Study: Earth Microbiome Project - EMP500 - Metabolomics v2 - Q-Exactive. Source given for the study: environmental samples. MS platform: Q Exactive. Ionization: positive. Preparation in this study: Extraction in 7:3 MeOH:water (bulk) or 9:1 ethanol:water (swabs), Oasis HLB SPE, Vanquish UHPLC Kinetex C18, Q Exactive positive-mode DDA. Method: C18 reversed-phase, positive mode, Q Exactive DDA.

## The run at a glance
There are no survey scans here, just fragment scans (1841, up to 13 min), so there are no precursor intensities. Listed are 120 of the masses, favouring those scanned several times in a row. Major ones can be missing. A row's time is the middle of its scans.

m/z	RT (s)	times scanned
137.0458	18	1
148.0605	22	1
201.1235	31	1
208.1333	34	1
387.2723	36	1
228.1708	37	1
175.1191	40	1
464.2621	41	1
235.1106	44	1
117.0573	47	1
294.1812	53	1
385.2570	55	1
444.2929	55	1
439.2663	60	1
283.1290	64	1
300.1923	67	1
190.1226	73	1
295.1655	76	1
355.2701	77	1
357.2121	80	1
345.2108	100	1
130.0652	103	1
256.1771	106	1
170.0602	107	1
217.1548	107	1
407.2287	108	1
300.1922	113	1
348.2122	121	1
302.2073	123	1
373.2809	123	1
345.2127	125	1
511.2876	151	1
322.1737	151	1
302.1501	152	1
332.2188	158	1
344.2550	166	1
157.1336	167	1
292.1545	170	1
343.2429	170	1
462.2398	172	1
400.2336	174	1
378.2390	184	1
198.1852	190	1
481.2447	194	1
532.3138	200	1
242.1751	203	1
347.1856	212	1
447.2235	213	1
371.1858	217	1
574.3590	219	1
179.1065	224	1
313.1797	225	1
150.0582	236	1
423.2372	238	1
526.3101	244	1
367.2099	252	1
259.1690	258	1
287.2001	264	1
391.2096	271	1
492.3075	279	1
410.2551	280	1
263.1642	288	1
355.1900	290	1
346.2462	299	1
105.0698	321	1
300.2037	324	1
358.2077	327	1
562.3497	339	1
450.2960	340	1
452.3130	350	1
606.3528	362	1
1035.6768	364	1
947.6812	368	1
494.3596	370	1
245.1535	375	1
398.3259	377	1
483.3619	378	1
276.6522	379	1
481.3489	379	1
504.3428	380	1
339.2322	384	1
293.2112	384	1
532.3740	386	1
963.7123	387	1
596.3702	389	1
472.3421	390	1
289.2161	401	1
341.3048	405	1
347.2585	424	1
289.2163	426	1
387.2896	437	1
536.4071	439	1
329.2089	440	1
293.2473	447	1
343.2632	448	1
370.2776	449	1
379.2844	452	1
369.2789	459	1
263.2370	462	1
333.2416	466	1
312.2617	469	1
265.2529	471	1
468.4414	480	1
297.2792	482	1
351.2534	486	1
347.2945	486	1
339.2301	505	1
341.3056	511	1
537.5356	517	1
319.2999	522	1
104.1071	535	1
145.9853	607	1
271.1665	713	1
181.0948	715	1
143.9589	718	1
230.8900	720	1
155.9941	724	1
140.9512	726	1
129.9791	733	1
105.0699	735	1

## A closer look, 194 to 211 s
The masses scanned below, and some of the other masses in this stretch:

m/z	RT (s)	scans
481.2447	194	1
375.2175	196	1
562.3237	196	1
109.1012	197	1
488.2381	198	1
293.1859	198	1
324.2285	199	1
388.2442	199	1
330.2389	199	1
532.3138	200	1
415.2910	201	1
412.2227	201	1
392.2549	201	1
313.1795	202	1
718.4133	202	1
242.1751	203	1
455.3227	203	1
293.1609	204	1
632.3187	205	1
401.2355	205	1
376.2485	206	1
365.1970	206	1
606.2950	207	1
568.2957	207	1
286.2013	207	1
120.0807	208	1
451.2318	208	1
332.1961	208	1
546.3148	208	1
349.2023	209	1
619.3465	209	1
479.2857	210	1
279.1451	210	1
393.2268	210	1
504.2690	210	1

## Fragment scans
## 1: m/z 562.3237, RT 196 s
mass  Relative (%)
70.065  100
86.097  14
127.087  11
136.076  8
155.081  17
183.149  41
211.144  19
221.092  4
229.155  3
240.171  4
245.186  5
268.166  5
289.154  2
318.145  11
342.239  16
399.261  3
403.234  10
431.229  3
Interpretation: C28H44N5O7+; most likely C28H43N5O7 as [M+H]+. No structure assigned. (p = 0.99). Class: Polypeptides.
Peak assignments: 70.065: C4H8N+ | 86.097: C5H12N+ | 127.087: C6H11N2O+ | 136.076: C8H10NO+ | 155.081: C7H11N2O2+ | 183.149: C10H19N2O+ | 211.144: C11H19N2O2+ | 245.186: C12H25N2O3+ | 268.166: C13H22N3O3+ | 318.145: C16H20N3O4+ | 342.239: C17H32N3O4+ | 403.234: C21H31N4O4+

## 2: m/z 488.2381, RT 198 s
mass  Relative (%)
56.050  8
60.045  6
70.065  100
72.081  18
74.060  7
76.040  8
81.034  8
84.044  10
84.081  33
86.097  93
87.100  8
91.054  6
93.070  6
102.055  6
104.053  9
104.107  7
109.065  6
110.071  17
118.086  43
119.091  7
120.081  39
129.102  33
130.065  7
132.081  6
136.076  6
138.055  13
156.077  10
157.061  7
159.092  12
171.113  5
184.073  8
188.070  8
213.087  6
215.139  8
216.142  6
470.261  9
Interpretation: By mass alone: 171.113 C8H15N2O2+, 159.092 C10H11N2+, 157.061 C6H9N2O3+, 156.077 C6H10N3O2+, 138.055 C7H8NO2+, 136.076 C8H10NO+, 132.081 C9H10N+, 130.065 C9H8N+, 129.102 C6H13N2O+, 120.081 C8H10N+, 118.086 C5H12NO2+, 110.071 C5H8N3+, 109.065 C7H9O+, 104.107 C5H14NO+, 102.055 C4H8NO2+, 93.070 C7H9+, 91.054 C7H7+, 86.097 C5H12N+, 84.081 C5H10N+, 84.044 C4H6NO+, 81.034 C5H5O+, 76.040 C2H6NO2+, 74.060 C3H8NO+, 72.081 C4H10N+, 70.065 C4H8N+, 60.045 C2H6NO+, 56.050 C3H6N+. No confident formula. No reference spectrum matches.

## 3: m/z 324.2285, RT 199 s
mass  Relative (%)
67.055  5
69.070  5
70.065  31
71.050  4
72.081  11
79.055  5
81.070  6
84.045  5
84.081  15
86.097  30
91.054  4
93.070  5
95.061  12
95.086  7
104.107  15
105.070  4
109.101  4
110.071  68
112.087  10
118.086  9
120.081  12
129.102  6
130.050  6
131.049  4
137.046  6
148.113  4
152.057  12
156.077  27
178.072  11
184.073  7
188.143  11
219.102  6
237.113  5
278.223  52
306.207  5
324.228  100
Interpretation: C17H30N3O3+; most likely C17H29N3O3 as [M+H]+. No structure assigned. (p = 0.80). Class: Carboxylic acids and derivatives.
Peak assignments: 67.055: C5H7+ | 69.070: C5H9+ | 70.065: C4H8N+ | 71.050: C4H7O+ | 72.081: C4H10N+ | 79.055: C6H7+ | 81.070: C6H9+ | 84.045: C4H6NO+ | 84.081: C5H10N+ | 86.097: C5H12N+ | 91.054: C7H7+ | 93.070: C7H9+ | 95.061: C5H7N2+ | 95.086: C7H11+ | 104.107: C5H14NO+ | 105.070: C8H9+ | 109.101: C8H13+ | 110.071: C5H8N3+ | 112.087: C5H10N3+ | 118.086: C5H12NO2+ | 120.081: C8H10N+ | 129.102: C6H13N2O+ | 130.050: C5H8NO3+ | 131.049: C9H7O+ | 148.113: C10H14N+ | 156.077: C6H10N3O2+ | 188.143: C13H18N+ | 278.223: C16H28N3O+ (CH2O2 lost) | 324.228: C17H30N3O3+ precursor

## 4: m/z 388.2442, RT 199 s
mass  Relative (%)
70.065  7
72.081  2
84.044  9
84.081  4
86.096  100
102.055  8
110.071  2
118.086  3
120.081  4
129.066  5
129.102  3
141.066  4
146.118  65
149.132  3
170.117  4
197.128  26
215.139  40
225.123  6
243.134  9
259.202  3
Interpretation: C18H34N3O6+; most likely C18H33N3O6 as [M+H]+. No structure assigned. (p = 1.00). Class: Polypeptides.
Peak assignments: 70.065: C4H8N+ | 84.044: C4H6NO+ | 84.081: C5H10N+ | 86.096: C5H12N+ | 102.055: C4H8NO2+ | 129.066: C5H9N2O2+ | 146.118: C7H16NO2+ | 197.128: C10H17N2O2+ | 215.139: C10H19N2O3+ | 225.123: C11H17N2O3+ | 243.134: C11H19N2O4+

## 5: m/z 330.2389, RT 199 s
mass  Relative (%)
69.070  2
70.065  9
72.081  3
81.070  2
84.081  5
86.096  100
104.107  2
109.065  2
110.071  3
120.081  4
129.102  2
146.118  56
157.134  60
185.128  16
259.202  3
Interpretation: C16H32N3O4+; most likely C16H31N3O4 as [M+H]+. No structure assigned. (p = 0.97). Class: Polypeptides.
Peak assignments: 70.065: C4H8N+ | 84.081: C5H10N+ | 86.096: C5H12N+ | 146.118: C7H16NO2+ | 157.134: C8H17N2O+ | 185.128: C9H17N2O2+

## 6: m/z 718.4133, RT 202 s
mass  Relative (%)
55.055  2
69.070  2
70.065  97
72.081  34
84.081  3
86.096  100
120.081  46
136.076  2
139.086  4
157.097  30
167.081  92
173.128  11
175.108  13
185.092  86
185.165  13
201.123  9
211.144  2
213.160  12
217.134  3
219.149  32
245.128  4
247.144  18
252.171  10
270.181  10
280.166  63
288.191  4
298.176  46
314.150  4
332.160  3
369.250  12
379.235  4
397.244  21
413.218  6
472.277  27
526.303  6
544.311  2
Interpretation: C35H56N7O9+; most likely C35H55N7O9 as [M+H]+. No structure assigned. (p = 0.73).
Peak assignments: 70.065: C4H8N+ | 72.081: C4H10N+ | 86.096: C5H12N+ | 120.081: C8H10N+ | 157.097: C7H13N2O2+ | 167.081: C8H11N2O2+ | 173.128: C8H17N2O2+ | 175.108: C7H15N2O3+ | 185.092: C8H13N2O3+ | 185.165: C10H21N2O+ | 201.123: C9H17N2O3+ | 213.160: C11H21N2O2+ | 219.149: C13H19N2O+ | 245.128: C14H17N2O2+ | 247.144: C14H19N2O2+ | 252.171: C13H22N3O2+ | 270.181: C13H24N3O3+ | 280.166: C14H22N3O3+ | 314.150: C17H20N3O3+ | 472.277: C21H38N5O7+

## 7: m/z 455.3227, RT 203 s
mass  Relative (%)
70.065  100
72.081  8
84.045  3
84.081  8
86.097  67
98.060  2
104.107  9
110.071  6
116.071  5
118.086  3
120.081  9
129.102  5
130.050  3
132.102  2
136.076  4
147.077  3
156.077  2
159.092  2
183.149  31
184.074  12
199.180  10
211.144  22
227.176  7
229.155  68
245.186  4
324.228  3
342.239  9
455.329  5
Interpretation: C23H43N4O5+; most likely C23H42N4O5 as [M+H]+. No structure assigned. (p = 0.97). Class: Polypeptides.
Peak assignments: 70.065: C4H8N+ | 72.081: C4H10N+ | 84.081: C5H10N+ | 86.097: C5H12N+ | 104.107: C5H14NO+ | 110.071: C5H8N3+ | 116.071: C5H10NO2+ | 120.081: C8H10N+ | 129.102: C6H13N2O+ | 136.076: C8H10NO+ | 183.149: C10H19N2O+ | 199.180: C11H23N2O+ | 211.144: C11H19N2O2+ | 227.176: C12H23N2O2+ | 229.155: C11H21N2O3+ | 342.239: C17H32N3O4+

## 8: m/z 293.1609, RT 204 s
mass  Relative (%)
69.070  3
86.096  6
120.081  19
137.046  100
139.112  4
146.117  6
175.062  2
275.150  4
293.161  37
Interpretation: Formula C14H20N4O3 ([M+H]+), rings plus double bonds: 7. No structure assigned.
Peak assignments: 86.096: C5H12N+ | 120.081: C8H10N+ | 137.046: C5H5N4O+ | 146.117: C7H16NO2+ | 293.161: C14H21N4O3+ precursor

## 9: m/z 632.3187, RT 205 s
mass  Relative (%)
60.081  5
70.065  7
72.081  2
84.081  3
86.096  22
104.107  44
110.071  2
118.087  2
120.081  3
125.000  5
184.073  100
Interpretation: By mass alone: 104.107 C5H14NO+, 86.096 C5H12N+, 70.065 C4H8N+. Formula candidates: C32H46N3O10+ 0.22. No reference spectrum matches.

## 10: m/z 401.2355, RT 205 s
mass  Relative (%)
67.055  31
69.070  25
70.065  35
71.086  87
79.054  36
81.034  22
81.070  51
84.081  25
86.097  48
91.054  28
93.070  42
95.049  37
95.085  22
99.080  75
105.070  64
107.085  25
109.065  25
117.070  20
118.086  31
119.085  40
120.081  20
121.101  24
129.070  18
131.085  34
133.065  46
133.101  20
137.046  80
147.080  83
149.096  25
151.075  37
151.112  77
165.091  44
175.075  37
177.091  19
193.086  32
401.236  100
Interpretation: By mass alone: 151.112 C10H15O+, 149.096 C10H13O+, 137.046 C5H5N4O+, 133.101 C10H13+, 131.085 C10H11+, 129.070 C10H9+, 121.101 C9H13+, 120.081 C8H10N+, 119.085 C9H11+, 118.086 C5H12NO2+, 117.070 C9H9+, 109.065 C7H9O+, 107.085 C8H11+, 105.070 C8H9+, 99.080 C6H11O+, 95.085 C7H11+, 95.049 C6H7O+, 93.070 C7H9+, 91.054 C7H7+, 86.097 C5H12N+, 84.081 C5H10N+, 81.070 C6H9+, 81.034 C5H5O+, 79.054 C6H7+, 71.086 C5H11+, 70.065 C4H8N+, 69.070 C5H9+, 67.055 C5H7+. No confident formula. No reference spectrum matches.

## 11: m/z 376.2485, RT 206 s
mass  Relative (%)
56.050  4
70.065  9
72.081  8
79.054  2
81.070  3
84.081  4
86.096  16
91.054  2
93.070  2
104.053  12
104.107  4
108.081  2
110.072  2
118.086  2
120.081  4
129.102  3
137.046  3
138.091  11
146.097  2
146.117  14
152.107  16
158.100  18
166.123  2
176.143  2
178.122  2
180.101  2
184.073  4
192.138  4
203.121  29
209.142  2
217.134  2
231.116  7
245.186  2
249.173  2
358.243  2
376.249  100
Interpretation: Ion formula probably C22H34NO4+. Another ion of the same compound would help confirm this. (p = 0.70).
Peak assignments: 56.050: C3H6N+ | 70.065: C4H8N+ | 72.081: C4H10N+ | 79.054: C6H7+ | 81.070: C6H9+ | 84.081: C5H10N+ | 86.096: C5H12N+ | 91.054: C7H7+ | 93.070: C7H9+ | 104.107: C5H14NO+ | 108.081: C7H10N+ | 118.086: C5H12NO2+ | 120.081: C8H10N+ | 138.091: C8H12NO+ | 146.097: C10H12N+ | 146.117: C7H16NO2+ | 152.107: C9H14NO+ | 166.123: C10H16NO+ | 176.143: C12H18N+ | 178.122: C11H16NO+ | 180.101: C10H14NO2+ | 192.138: C12H18NO+ | 376.249: C22H34NO4+ precursor

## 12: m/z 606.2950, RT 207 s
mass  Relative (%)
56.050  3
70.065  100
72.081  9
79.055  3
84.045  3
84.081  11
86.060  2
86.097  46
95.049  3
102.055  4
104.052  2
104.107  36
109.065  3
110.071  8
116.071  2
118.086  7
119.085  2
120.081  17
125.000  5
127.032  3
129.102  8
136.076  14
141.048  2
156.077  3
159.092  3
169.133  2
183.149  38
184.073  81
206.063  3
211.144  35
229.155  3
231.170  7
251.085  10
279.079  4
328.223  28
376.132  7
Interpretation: By mass alone: 136.076 C8H10NO+, 129.102 C6H13N2O+, 120.081 C8H10N+, 118.086 C5H12NO2+, 110.071 C5H8N3+, 104.107 C5H14NO+, 86.097 C5H12N+, 84.081 C5H10N+, 72.081 C4H10N+, 70.065 C4H8N+. No confident formula. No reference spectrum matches.

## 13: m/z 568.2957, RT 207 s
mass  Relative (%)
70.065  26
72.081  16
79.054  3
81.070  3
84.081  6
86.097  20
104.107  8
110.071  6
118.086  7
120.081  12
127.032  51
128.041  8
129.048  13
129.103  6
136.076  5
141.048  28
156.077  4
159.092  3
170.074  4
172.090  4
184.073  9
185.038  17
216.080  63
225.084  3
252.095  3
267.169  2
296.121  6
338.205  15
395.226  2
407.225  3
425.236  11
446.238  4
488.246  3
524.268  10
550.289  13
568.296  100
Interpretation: By mass alone: 156.077 C6H10N3O2+, 136.076 C8H10NO+, 129.103 C6H13N2O+, 120.081 C8H10N+, 118.086 C5H12NO2+, 110.071 C5H8N3+, 104.107 C5H14NO+, 86.097 C5H12N+, 84.081 C5H10N+, 72.081 C4H10N+, 70.065 C4H8N+. Formula candidates: C30H42N5O4S+ 0.09. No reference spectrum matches.

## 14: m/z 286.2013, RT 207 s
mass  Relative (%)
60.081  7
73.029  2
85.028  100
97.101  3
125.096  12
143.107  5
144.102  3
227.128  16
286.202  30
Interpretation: Composition C15H28NO4+; not identified further. (p = 1.00). Class: Fatty Acyls.
Peak assignments: 60.081: C3H10N+ | 85.028: C4H5O2+ | 125.096: C8H13O+ | 143.107: C8H15O2+ | 227.128: C12H19O4+ (C3H9N lost) | 286.202: C15H28NO4+ precursor

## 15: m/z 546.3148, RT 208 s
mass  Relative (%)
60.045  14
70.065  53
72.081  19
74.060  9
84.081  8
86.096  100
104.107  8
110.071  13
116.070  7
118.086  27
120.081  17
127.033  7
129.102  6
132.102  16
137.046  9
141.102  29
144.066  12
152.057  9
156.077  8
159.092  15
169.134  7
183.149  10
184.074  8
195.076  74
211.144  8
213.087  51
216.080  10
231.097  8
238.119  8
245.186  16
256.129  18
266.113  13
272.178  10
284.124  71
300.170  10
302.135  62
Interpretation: Ion formula probably C24H44N5O9+. This spectrum alone may not be enough to confirm it. (p = 0.52).
Peak assignments: 60.045: C2H6NO+ | 70.065: C4H8N+ | 72.081: C4H10N+ | 74.060: C3H8NO+ | 84.081: C5H10N+ | 86.096: C5H12N+ | 104.107: C5H14NO+ | 110.071: C5H8N3+ | 116.070: C5H10NO2+ | 118.086: C5H12NO2+ | 120.081: C8H10N+ | 129.102: C6H13N2O+ | 132.102: C6H14NO2+ | 137.046: C5H5N4O+ | 141.102: C7H13N2O+ | 144.066: C6H10NO3+ | 152.057: C5H6N5O+ | 156.077: C6H10N3O2+ | 159.092: C10H11N2+ | 169.134: C9H17N2O+ | 183.149: C10H19N2O+ | 195.076: C9H11N2O3+ | 211.144: C11H19N2O2+ | 213.087: C9H13N2O4+ | 231.097: C9H15N2O5+ | 238.119: C11H16N3O3+ | 245.186: C12H25N2O3+ | 256.129: C11H18N3O4+ | 266.113: C12H16N3O4+ | 284.124: C12H18N3O5+ | 300.170: C17H22N3O2+ | 302.135: C12H20N3O6+

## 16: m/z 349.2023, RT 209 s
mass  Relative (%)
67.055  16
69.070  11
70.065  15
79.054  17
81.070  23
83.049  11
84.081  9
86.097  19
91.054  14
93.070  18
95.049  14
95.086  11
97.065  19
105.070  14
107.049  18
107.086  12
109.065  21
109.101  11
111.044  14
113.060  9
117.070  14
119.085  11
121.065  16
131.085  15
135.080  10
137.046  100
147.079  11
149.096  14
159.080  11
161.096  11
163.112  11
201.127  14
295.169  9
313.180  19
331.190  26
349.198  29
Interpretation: Formula C21H24N4O ([M+H]+), rings plus double bonds: 12. No structure assigned.
Peak assignments: 67.055: C5H7+ | 69.070: C5H9+ | 70.065: C4H8N+ | 79.054: C6H7+ | 81.070: C6H9+ | 83.049: C5H7O+ | 84.081: C5H10N+ | 86.097: C5H12N+ | 91.054: C7H7+ | 93.070: C7H9+ | 95.049: C6H7O+ | 95.086: C7H11+ | 97.065: C6H9O+ | 105.070: C8H9+ | 107.049: C7H7O+ | 107.086: C8H11+ | 109.065: C7H9O+ | 109.101: C8H13+ | 117.070: C9H9+ | 119.085: C9H11+ | 121.065: C8H9O+ | 131.085: C10H11+ | 135.080: C9H11O+ | 137.046: C5H5N4O+ | 147.079: C8H9N3+• | 149.096: C10H13O+ | 159.080: C11H11O+ | 161.096: C11H13O+ | 163.112: C11H15O+ | 201.127: C14H17O+ | 331.190: C21H23N4+ (H2O lost) | 349.198: C21H25N4O+ precursor

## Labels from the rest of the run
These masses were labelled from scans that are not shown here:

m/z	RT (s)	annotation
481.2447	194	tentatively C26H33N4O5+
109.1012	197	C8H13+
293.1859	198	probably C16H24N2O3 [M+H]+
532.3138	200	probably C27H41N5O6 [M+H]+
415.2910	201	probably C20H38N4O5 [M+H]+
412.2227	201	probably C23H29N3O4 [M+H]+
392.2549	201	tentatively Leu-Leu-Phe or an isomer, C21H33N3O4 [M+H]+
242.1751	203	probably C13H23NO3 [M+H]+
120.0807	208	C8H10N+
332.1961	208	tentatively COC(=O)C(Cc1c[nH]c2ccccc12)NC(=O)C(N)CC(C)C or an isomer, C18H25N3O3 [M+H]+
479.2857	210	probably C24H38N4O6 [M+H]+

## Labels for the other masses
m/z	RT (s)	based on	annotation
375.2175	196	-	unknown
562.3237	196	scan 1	probably C28H43N5O7 [M+H]+
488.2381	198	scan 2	unknown
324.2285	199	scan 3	probably C17H29N3O3 [M+H]+
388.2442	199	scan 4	probably C18H33N3O6 [M+H]+
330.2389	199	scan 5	probably C16H31N3O4 [M+H]+
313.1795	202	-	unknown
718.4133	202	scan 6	probably C35H55N7O9 [M+H]+
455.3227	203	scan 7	probably C23H42N4O5 [M+H]+
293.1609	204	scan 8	probably C14H20N4O3 [M+H]+
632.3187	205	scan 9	unknown
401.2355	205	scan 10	unknown
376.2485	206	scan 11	tentatively C22H34NO4+
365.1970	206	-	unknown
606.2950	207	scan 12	unknown
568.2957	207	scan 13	unknown
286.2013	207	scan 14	C15H28NO4+
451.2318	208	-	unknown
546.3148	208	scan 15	tentatively C24H44N5O9+
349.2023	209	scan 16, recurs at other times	probably C21H24N4O [M+H]+ (perhaps background, or a peak's tail)
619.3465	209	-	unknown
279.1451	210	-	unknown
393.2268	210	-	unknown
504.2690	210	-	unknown